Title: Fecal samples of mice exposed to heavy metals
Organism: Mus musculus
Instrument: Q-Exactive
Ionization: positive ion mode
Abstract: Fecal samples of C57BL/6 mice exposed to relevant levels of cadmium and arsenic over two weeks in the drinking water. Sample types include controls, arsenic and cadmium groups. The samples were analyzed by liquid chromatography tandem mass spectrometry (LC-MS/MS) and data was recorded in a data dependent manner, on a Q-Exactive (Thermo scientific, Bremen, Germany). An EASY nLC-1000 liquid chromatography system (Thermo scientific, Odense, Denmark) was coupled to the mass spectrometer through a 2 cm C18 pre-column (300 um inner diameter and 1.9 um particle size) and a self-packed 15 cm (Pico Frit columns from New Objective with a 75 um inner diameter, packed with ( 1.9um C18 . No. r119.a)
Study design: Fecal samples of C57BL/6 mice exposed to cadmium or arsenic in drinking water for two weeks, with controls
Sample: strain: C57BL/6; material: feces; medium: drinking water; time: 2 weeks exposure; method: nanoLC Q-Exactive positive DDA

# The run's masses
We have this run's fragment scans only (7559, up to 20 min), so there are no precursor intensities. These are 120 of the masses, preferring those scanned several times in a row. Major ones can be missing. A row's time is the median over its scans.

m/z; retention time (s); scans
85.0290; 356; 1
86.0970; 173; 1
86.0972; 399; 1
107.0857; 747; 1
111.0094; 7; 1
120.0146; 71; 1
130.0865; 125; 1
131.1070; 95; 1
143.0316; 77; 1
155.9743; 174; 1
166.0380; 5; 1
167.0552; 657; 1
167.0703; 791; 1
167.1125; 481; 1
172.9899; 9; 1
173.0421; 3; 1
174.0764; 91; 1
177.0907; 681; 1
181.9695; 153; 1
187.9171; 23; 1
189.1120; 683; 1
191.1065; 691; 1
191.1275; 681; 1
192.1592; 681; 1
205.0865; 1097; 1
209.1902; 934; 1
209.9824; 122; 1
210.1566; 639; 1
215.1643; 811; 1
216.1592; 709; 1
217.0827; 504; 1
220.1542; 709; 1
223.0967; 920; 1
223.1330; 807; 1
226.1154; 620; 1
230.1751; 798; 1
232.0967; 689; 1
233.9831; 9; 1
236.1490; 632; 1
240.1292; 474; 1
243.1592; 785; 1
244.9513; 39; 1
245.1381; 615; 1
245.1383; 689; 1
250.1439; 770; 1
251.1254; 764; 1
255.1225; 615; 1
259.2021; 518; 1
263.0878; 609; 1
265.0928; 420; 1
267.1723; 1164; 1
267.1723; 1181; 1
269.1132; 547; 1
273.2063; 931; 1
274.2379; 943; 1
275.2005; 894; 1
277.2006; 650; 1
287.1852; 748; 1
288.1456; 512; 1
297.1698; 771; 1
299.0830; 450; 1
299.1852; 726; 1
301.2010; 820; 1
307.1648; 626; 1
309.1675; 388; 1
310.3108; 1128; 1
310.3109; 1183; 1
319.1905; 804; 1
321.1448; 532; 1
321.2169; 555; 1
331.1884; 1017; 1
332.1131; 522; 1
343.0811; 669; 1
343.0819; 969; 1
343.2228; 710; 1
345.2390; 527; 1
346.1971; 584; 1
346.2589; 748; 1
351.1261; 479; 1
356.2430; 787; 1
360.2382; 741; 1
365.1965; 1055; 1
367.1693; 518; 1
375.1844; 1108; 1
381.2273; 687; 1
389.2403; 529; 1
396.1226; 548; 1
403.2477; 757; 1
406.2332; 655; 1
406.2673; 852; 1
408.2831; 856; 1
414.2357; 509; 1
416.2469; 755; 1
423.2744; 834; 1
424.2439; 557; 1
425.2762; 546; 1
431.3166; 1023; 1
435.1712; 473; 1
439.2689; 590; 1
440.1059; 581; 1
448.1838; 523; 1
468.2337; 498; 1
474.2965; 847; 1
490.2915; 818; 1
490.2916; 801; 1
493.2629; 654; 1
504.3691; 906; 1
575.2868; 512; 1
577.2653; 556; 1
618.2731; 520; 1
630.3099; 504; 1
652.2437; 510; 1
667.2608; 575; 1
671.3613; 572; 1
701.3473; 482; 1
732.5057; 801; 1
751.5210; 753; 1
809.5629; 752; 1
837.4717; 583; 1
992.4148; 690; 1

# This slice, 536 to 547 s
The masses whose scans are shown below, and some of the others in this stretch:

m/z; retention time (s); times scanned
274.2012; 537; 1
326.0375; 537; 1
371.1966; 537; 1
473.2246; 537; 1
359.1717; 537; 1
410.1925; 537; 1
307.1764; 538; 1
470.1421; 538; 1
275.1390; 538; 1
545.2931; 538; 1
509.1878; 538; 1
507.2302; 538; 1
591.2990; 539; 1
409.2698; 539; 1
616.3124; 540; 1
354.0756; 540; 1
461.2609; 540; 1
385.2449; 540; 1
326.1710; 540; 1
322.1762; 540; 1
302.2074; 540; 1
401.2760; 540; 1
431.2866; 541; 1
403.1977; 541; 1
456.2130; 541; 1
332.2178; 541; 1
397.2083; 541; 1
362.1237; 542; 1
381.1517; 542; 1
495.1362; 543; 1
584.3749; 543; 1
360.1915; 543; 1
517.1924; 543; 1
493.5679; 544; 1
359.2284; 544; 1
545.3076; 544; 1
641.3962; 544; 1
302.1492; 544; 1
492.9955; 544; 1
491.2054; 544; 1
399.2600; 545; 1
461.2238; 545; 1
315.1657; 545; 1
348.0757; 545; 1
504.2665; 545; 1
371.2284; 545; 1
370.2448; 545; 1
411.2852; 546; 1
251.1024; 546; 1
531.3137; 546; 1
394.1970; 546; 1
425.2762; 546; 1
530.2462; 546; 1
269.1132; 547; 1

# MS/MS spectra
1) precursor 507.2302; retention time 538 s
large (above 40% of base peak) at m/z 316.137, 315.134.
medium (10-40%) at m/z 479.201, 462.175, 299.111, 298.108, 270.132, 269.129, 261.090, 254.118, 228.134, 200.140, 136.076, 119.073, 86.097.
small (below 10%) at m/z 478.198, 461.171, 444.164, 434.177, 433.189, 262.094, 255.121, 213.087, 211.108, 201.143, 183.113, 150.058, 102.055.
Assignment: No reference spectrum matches. Formula candidates: C20H35N4O11+ 0.12. Losses from the precursor: C2H4 to 479.201, C2H7N to 462.175. Fragments with one fitting formula: 102.055 C4H8NO2+, 86.097 C5H12N+.

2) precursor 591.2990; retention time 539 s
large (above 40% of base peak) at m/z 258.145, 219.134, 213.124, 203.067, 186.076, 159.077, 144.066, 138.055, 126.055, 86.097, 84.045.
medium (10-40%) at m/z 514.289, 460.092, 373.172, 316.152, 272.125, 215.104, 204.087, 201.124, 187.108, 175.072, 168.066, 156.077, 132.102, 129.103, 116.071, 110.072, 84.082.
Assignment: Ion formula probably C24H43N6O11+.
Peaks: 84.045: C4H6NO+; 84.082: C5H10N+; 86.097: C5H12N+; 110.072: C5H8N3+; 116.071: C5H10NO2+; 126.055: C6H8NO2+; 129.103: C6H13N2O+; 132.102: C6H14NO2+; 138.055: C7H8NO2+; 144.066: C6H10NO3+; 156.077: C6H10N3O2+; 159.077: C6H11N2O3+; 168.066: C8H10NO3+; 175.072: C6H11N2O4+; 186.076: C8H12NO4+; 187.108: C8H15N2O3+; 201.124: C9H17N2O3+; 203.067: C7H11N2O5+; 204.087: C8H14NO5+; 213.124: C10H17N2O3+; 215.104: C9H15N2O4+; 219.134: C9H19N2O4+; 258.145: C11H20N3O4+; 272.125: C11H18N3O5+; 316.152: C13H22N3O6+; 514.289: C23H40N5O8+ (CH3NO3 lost)
Chance of each structure for C24H42N6O11 [M+H]+: CC(=O)NC(CC(=O)NC1OC(CO)C(O)C(O)C1NC(C)=O)C(=O)NC(CC(C)C)C(=O)NC(C(N)=O)C(C)O, p=0.09; CCC(C)C(NC(=O)C(CC(=O)NC1OC(CO)C(O)C(O)C1NC(C)=O)NC(C)=O)C(=O)NC(C(N)=O)C(C)O, p=0.04; none of these, p=0.87

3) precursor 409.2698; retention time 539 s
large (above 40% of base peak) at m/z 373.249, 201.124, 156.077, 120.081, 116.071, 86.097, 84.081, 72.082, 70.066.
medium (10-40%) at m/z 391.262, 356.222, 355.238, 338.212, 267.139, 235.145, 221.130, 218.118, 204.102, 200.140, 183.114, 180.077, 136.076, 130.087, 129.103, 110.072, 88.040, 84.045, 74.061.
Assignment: Likely formula C22H36N2O5 ([M+H]+, ion C22H37N2O5+).
Peaks: 70.066: C4H8N+; 72.082: C4H10N+; 74.061: C3H8NO+; 84.045: C4H6NO+; 84.081: C5H10N+; 86.097: C5H12N+; 88.040: C3H6NO2+; 116.071: C5H10NO2+; 120.081: C8H10N+; 129.103: C6H13N2O+; 130.087: C6H12NO2+; 136.076: C8H10NO+; 183.114: C9H15N2O2+; 201.124: C9H17N2O3+; 204.102: C12H14NO2+; 218.118: C13H16NO2+; 221.130: C12H17N2O2+; 235.145: C13H19N2O2+; 338.212: C22H28NO2+; 355.238: C22H31N2O2+ (3 H2O lost); 356.222: C22H30NO3+ (2 H2O + NH3 lost); 373.249: C22H33N2O3+ (2 H2O lost); 391.262: C22H35N2O4+ (H2O lost)

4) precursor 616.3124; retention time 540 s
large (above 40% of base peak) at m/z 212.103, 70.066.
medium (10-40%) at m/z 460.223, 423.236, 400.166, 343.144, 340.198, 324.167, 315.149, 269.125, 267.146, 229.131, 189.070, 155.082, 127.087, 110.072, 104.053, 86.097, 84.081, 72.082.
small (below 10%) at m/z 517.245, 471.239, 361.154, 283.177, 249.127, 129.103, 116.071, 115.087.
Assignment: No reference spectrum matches. Formula: undetermined. Fragments with one fitting formula: 116.071 C5H10NO2+, 115.087 C5H11N2O+, 86.097 C5H12N+, 84.081 C5H10N+, 72.082 C4H10N+, 70.066 C4H8N+.

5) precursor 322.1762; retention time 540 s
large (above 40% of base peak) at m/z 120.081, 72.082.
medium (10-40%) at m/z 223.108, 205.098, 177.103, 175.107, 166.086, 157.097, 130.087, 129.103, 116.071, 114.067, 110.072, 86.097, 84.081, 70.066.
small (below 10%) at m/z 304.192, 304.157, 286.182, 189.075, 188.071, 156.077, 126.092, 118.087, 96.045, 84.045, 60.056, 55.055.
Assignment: Likely formula C16H23N3O4 ([M+H]+, ion C16H24N3O4+).
Peaks: 70.066: C4H8N+; 72.082: C4H10N+; 84.045: C4H6NO+; 84.081: C5H10N+; 86.097: C5H12N+; 110.072: C5H8N3+; 114.067: C4H8N3O+; 116.071: C5H10NO2+; 118.087: C5H12NO2+; 120.081: C8H10N+; 129.103: C6H13N2O+; 130.087: C6H12NO2+; 156.077: C6H10N3O2+; 157.097: C7H13N2O2+; 166.086: C9H12NO2+; 175.107: C7H15N2O3+; 177.103: C10H13N2O+; 188.071: C11H10NO2+; 205.098: C11H13N2O2+; 223.108: C11H15N2O3+ (C5H9NO lost)
Chance of each structure for C16H23N3O4 [M+H]+: Val-Gly-Phe, CC(C)C(N)C(=O)NCC(=O)NC(Cc1ccccc1)C(=O)O, p=0.19; Gly-Phe-Val, CC(C)C(NC(=O)C(Cc1ccccc1)NC(=O)CN)C(=O)O, p=0.05; Phe-Gly-Val, CC(C)C(NC(=O)CNC(=O)C(N)Cc1ccccc1)C(=O)O, p=0.04; CCCC(NC(=O)CNC(=O)C(N)Cc1ccccc1)C(=O)O (in silico), p=0.03; none of these, p=0.69

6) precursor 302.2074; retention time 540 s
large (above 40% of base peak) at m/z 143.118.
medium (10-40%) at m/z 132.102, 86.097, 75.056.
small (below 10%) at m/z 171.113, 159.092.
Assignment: Likely formula C14H27N3O4 ([M+H]+, ion C14H28N3O4+).
Peaks: 75.056: C2H7N2O+; 86.097: C5H12N+; 132.102: C6H14NO2+; 143.118: C7H15N2O+; 159.092: C10H11N2+; 171.113: C8H15N2O2+
Chance of each structure for C14H27N3O4 [M+H]+: Gly-Ile-Ile, CCC(C)C(NC(=O)C(NC(=O)CN)C(C)CC)C(=O)O, p=0.17; Gly-Leu-Ile, CCC(C)C(NC(=O)C(CC(C)C)NC(=O)CN)C(=O)O, p=0.05; Gly-Ile-Leu, CCC(C)C(NC(=O)CN)C(=O)NC(CC(C)C)C(=O)O, p=0.04; none of these, p=0.74

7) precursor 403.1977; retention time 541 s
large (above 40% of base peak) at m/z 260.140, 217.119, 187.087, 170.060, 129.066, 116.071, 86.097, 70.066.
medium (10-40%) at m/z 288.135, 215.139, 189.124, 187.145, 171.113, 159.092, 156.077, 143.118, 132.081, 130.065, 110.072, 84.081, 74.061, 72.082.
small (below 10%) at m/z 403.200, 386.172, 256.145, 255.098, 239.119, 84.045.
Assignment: Tentatively CC(O)C(NC(=O)C(N)Cc1c[nH]c2ccccc12)C(=O)N1CCCC1C(=O)O or a related isomer (C20H26N4O5, [M+H]+). Likely class: Carboxylic acids and derivatives.
Peaks: 70.066: C4H8N+; 72.082: C4H10N+; 74.061: C3H8NO+; 84.045: C4H6NO+; 84.081: C5H10N+; 86.097: C5H12N+; 110.072: C5H8N3+; 116.071: C5H10NO2+; 129.066: C5H9N2O2+; 130.065: C9H8N+; 132.081: C9H10N+; 143.118: C7H15N2O+; 156.077: C6H10N3O2+; 159.092: C10H11N2+; 170.060: C11H8NO+; 171.113: C8H15N2O2+; 187.087: C11H11N2O+; 187.145: C9H19N2O2+; 189.124: C8H17N2O3+; 215.139: C10H19N2O3+; 217.119: C9H17N2O4+; 239.119: C15H15N2O+; 255.098: C11H15N2O5+; 256.145: C15H18N3O+; 260.140: C14H18N3O2+; 288.135: C15H18N3O3+; 386.172: C20H24N3O5+ (NH3 lost); 403.200: C20H27N4O5+ (precursor)
Chance of each structure for C20H26N4O5 [M+H]+: CC(O)C(NC(=O)C(N)Cc1c[nH]c2ccccc12)C(=O)N1CCCC1C(=O)O, p=0.39; CC(O)C(NC(=O)C1CCCN1C(=O)C(N)Cc1c[nH]c2ccccc12)C(=O)O, p=0.04; CC(O)C(NC(=O)C(Cc1c[nH]c2ccccc12)NC(=O)C1CCCN1)C(=O)O, p=0.04; none of these, p=0.53

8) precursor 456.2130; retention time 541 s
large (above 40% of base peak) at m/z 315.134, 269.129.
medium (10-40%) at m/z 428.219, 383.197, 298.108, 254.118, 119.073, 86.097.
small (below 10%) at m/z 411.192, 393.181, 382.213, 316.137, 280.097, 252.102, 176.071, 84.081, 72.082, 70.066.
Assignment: Tentatively Renieramide, CC(C)CC1NC(=O)C(N)Cc2ccc(O)c(c2)Oc2ccc(cc2)CC(C(=O)O)NC1=O or a related isomer (C24H29N3O6, [M+H]+). Likely class: Carboxylic acids and derivatives.
Peaks: 70.066: C4H8N+; 86.097: C5H12N+; 119.073: C8H9N+•; 252.102: C16H14NO2+; 254.118: C16H16NO2+; 269.129: C16H17N2O2+; 298.108: C17H16NO4+; 315.134: C17H19N2O4+; 382.213: C22H28N3O3+ (C2H2O3 lost); 383.197: C22H27N2O4+ (C2H3NO2 lost); 393.181: C23H25N2O4+ (CH5NO2 lost); 428.219: C23H30N3O5+ (CO lost)
Chance of each structure for C24H29N3O6 [M+H]+: Renieramide, CC(C)CC1NC(=O)C(N)Cc2ccc(O)c(c2)Oc2ccc(cc2)CC(C(=O)O)NC1=O, p=0.33; CCC(C)C1NC(=O)C(N)Cc2ccc(O)c(c2)Oc2ccc(cc2)CC(C(=O)O)NC1=O (in silico), p=0.07; none of these, p=0.60

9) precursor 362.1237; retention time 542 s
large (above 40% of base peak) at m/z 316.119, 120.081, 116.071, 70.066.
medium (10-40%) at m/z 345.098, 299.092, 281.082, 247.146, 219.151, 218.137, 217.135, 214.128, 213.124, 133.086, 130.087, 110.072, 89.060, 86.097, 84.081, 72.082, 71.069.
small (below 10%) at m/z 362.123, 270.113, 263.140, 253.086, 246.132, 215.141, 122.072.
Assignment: Likely formula C18H19NO7 ([M+H]+, ion C18H20NO7+).
Peaks: 70.066: C4H8N+; 72.082: C4H10N+; 84.081: C5H10N+; 86.097: C5H12N+; 89.060: C4H9O2+; 116.071: C5H10NO2+; 120.081: C8H10N+; 130.087: C6H12NO2+; 133.086: C6H13O3+; 253.086: C16H13O3+; 270.113: C16H16NO3+ (C2H4O4 lost); 281.082: C17H13O4+; 299.092: C17H15O5+ (CH5NO2 lost); 316.119: C17H18NO5+ (CH2O2 lost); 345.098: C18H17O7+ (NH3 lost); 362.123: C18H20NO7+ (precursor)
Chance of each structure for C18H19NO7 [M+H]+: O=C(O)C(Cc1ccc(O)cc1)NC(Cc1ccc(O)c(O)c1)C(=O)O, p=0.14; none of these, p=0.86

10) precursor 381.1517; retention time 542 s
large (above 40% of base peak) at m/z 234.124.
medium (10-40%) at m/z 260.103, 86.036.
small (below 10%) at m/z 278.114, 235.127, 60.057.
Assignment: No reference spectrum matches. Formula: undetermined.

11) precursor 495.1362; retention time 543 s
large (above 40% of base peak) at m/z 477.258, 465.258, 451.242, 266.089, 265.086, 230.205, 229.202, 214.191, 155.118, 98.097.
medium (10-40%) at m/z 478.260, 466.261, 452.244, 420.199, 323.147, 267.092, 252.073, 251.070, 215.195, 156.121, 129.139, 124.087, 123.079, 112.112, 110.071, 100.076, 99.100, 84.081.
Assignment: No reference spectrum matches. Formula: undetermined. Fragments with one fitting formula: 129.139 C7H17N2+, 124.087 C6H10N3+, 112.112 C7H14N+, 110.071 C5H8N3+, 98.097 C6H12N+, 84.081 C5H10N+.

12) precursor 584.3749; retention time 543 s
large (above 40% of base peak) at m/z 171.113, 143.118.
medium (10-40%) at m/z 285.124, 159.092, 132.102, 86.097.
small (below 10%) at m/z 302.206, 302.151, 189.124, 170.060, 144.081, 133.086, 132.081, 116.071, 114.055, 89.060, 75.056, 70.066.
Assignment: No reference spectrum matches. Formula: undetermined. Fragments with one fitting formula: 159.092 C10H11N2+, 89.060 C4H9O2+, 86.097 C5H12N+, 70.066 C4H8N+.

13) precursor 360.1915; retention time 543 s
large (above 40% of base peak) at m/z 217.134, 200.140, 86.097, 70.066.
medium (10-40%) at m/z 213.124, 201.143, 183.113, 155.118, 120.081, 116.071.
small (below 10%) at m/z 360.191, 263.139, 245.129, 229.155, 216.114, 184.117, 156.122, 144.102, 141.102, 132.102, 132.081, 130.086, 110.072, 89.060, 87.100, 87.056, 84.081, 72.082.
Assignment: Tentatively Phe-Pro-Pro, NC(Cc1ccccc1)C(=O)N1CCCC1C(=O)N1CCCC1C(=O)O or a related isomer (C19H25N3O4, [M+H]+). Likely class: Polypeptides.
Peaks: 70.066: C4H8N+; 84.081: C5H10N+; 86.097: C5H12N+; 116.071: C5H10NO2+; 120.081: C8H10N+; 130.086: C6H12NO2+; 132.102: C6H14NO2+; 141.102: C7H13N2O+; 155.118: C8H15N2O+; 183.113: C9H15N2O2+; 200.140: C9H18N3O2+; 213.124: C10H17N2O3+; 217.134: C13H17N2O+; 245.129: C14H17N2O2+; 263.139: C14H19N2O3+ (C5H7NO lost); 360.191: C19H26N3O4+ (precursor)

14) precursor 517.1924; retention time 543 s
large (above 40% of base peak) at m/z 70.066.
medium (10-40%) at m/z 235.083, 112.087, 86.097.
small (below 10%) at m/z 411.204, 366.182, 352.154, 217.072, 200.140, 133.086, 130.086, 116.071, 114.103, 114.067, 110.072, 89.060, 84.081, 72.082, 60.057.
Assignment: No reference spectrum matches. Formula: undetermined. Fragments with one fitting formula: 89.060 C4H9O2+, 86.097 C5H12N+, 84.081 C5H10N+, 72.082 C4H10N+, 70.066 C4H8N+.

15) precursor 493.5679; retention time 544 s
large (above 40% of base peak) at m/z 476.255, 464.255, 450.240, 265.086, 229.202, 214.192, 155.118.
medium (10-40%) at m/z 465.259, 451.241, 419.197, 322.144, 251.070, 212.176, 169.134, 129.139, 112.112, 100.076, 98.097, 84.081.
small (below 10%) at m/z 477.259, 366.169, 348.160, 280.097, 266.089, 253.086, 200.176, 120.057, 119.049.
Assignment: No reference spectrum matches. Formula: undetermined. Fragments with one fitting formula: 129.139 C7H17N2+, 112.112 C7H14N+, 98.097 C6H12N+, 84.081 C5H10N+.

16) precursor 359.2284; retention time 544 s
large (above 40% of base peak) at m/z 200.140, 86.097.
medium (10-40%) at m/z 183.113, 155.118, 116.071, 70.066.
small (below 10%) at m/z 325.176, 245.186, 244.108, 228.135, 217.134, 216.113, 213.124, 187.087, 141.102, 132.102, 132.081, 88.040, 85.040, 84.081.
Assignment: Tentatively Asn-Leu-Ile, CCC(C)C(NC(=O)C(CC(C)C)NC(=O)C(N)CC(N)=O)C(=O)O or a related isomer (C16H30N4O5, [M+H]+). Likely class: Polypeptides.
Peaks: 70.066: C4H8N+; 86.097: C5H12N+; 116.071: C5H10NO2+; 132.081: C9H10N+; 132.102: C6H14NO2+; 141.102: C7H13N2O+; 155.118: C8H15N2O+; 183.113: C9H15N2O2+; 187.087: C11H11N2O+; 200.140: C9H18N3O2+; 217.134: C13H17N2O+; 228.135: C10H18N3O3+

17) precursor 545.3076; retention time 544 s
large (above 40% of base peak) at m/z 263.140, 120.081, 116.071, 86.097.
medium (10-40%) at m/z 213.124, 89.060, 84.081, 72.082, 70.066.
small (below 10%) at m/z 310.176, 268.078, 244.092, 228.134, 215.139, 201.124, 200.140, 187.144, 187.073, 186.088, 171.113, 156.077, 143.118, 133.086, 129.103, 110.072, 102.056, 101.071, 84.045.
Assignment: Ion formula probably C27H41N6O6+. Another ion of the same compound would help confirm this.
Peaks: 70.066: C4H8N+; 72.082: C4H10N+; 84.045: C4H6NO+; 84.081: C5H10N+; 86.097: C5H12N+; 101.071: C4H9N2O+; 102.056: C4H8NO2+; 110.072: C5H8N3+; 116.071: C5H10NO2+; 120.081: C8H10N+; 129.103: C6H13N2O+; 143.118: C7H15N2O+; 156.077: C6H10N3O2+; 171.113: C8H15N2O2+; 186.088: C7H12N3O3+; 187.144: C9H19N2O2+; 200.140: C9H18N3O2+; 201.124: C9H17N2O3+; 213.124: C10H17N2O3+; 215.139: C10H19N2O3+; 228.134: C10H18N3O3+; 263.140: C14H19N2O3+; 310.176: C15H24N3O4+

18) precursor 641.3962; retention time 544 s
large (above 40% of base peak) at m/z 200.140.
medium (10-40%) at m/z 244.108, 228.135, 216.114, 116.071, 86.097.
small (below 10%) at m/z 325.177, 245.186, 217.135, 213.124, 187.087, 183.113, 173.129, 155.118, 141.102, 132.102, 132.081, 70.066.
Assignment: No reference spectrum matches. Formula: undetermined. Fragments with one fitting formula: 132.081 C9H10N+, 116.071 C5H10NO2+, 86.097 C5H12N+, 70.066 C4H8N+.

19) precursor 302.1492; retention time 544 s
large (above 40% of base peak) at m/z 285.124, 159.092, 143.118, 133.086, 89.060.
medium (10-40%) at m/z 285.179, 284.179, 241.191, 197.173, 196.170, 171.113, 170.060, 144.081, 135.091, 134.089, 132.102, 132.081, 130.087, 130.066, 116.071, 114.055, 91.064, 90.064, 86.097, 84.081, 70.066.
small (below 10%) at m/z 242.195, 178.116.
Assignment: Tentatively trp-pro, NC(Cc1c[nH]c2ccccc12)C(=O)N1CCCC1C(=O)O or a related isomer (C16H19N3O3, [M+H]+). A better scan would help confirm this.
Peaks: 70.066: C4H8N+; 84.081: C5H10N+; 86.097: C5H12N+; 114.055: C5H8NO2+; 116.071: C5H10NO2+; 130.066: C9H8N+; 130.087: C6H12NO2+; 132.081: C9H10N+; 132.102: C6H14NO2+; 143.118: C7H15N2O+; 144.081: C10H10N+; 159.092: C10H11N2+; 170.060: C11H8NO+; 171.113: C8H15N2O2+; 285.124: C16H17N2O3+ (NH3 lost)

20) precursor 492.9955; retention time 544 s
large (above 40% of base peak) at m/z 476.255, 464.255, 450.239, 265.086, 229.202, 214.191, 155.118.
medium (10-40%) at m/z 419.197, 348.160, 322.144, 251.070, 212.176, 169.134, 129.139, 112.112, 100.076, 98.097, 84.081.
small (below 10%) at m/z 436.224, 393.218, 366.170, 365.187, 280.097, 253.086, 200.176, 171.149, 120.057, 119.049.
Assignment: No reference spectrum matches. Formula: undetermined. Fragments with one fitting formula: 129.139 C7H17N2+, 112.112 C7H14N+, 98.097 C6H12N+, 84.081 C5H10N+.

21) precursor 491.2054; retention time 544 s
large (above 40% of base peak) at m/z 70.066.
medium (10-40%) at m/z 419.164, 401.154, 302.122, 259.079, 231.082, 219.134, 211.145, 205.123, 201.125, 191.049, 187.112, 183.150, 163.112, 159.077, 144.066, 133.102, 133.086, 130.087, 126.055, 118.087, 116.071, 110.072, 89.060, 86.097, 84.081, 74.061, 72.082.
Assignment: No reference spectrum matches. Formula: undetermined. Fragments with one fitting formula: 159.077 C6H11N2O3+, 144.066 C6H10NO3+, 133.102 C10H13+, 118.087 C5H12NO2+, 116.071 C5H10NO2+, 89.060 C4H9O2+, 86.097 C5H12N+, 84.081 C5H10N+, 74.061 C3H8NO+, 72.082 C4H10N+, 70.066 C4H8N+.

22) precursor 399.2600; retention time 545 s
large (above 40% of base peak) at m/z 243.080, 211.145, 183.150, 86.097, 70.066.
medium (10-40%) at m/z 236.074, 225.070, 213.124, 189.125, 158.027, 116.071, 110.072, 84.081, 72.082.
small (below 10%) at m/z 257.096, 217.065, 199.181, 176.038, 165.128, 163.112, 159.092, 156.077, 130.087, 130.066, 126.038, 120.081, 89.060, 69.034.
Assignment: Likely formula C19H34N4O5 ([M+H]+, ion C19H35N4O5+). A better scan would help confirm this.
Peaks: 69.034: C4H5O+; 70.066: C4H8N+; 72.082: C4H10N+; 84.081: C5H10N+; 86.097: C5H12N+; 110.072: C5H8N3+; 116.071: C5H10NO2+; 120.081: C8H10N+; 130.066: C9H8N+; 130.087: C6H12NO2+; 156.077: C6H10N3O2+; 159.092: C10H11N2+; 163.112: C11H15O+; 165.128: C11H17O+; 183.150: C10H19N2O+; 199.181: C11H23N2O+; 211.145: C11H19N2O2+; 213.124: C10H17N2O3+; 217.065: C16H9O+
Chance of each structure for C19H34N4O5 [M+H]+: CCC(C)C(NC(=O)CN)C(=O)NC(C(=O)N1CCCC1C(=O)O)C(C)CC (in silico), p=0.06; CCC(C)C(NC(=O)CN)C(=O)NC(CC(C)C)C(=O)N1CCCC1C(=O)O (in silico), p=0.05; none of these, p=0.89

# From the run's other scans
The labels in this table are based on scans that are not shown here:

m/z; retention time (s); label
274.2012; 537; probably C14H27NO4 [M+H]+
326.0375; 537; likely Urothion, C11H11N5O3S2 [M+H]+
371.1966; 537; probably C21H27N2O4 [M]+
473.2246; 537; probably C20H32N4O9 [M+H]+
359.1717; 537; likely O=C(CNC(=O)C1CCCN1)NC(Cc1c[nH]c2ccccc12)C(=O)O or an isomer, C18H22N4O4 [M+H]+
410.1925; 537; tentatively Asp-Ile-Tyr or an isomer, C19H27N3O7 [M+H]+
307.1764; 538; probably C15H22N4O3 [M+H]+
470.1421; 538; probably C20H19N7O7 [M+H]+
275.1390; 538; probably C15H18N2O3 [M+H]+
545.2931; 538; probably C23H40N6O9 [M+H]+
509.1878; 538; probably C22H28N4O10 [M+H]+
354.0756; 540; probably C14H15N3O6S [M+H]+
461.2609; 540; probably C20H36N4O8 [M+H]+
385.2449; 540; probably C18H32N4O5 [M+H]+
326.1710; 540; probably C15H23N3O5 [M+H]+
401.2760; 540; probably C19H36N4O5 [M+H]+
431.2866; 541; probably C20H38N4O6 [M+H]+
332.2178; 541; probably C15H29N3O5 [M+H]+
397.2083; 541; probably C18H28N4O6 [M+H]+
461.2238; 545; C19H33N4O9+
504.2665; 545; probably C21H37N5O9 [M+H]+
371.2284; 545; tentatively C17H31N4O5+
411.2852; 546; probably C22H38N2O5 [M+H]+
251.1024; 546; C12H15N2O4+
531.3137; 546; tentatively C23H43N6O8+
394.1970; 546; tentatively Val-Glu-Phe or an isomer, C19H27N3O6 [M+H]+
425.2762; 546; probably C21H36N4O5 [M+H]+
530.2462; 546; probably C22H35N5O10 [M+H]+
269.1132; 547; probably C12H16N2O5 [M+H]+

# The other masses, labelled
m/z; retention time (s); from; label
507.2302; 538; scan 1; unknown
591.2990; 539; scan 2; tentatively C24H43N6O11+
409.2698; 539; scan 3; probably C22H36N2O5 [M+H]+
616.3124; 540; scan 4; unknown
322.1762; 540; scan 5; probably C16H23N3O4 [M+H]+
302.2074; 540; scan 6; probably C14H27N3O4 [M+H]+
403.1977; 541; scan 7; tentatively CC(O)C(NC(=O)C(N)Cc1c[nH]c2ccccc12)C(=O)N1CCCC1C(=O)O or an isomer, C20H26N4O5 [M+H]+
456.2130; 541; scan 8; tentatively Renieramide or an isomer, C24H29N3O6 [M+H]+
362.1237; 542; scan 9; probably C18H19NO7 [M+H]+
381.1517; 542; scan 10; unknown
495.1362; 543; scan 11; unknown
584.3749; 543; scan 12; unknown
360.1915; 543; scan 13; tentatively Phe-Pro-Pro or an isomer, C19H25N3O4 [M+H]+
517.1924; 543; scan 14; unknown
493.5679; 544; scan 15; unknown
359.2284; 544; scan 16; tentatively Asn-Leu-Ile or an isomer, C16H30N4O5 [M+H]+
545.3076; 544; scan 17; tentatively C27H41N6O6+
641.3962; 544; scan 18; unknown
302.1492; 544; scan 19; tentatively trp-pro or an isomer, C16H19N3O3 [M+H]+
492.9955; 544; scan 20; unknown
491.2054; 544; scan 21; unknown
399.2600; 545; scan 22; probably C19H34N4O5 [M+H]+
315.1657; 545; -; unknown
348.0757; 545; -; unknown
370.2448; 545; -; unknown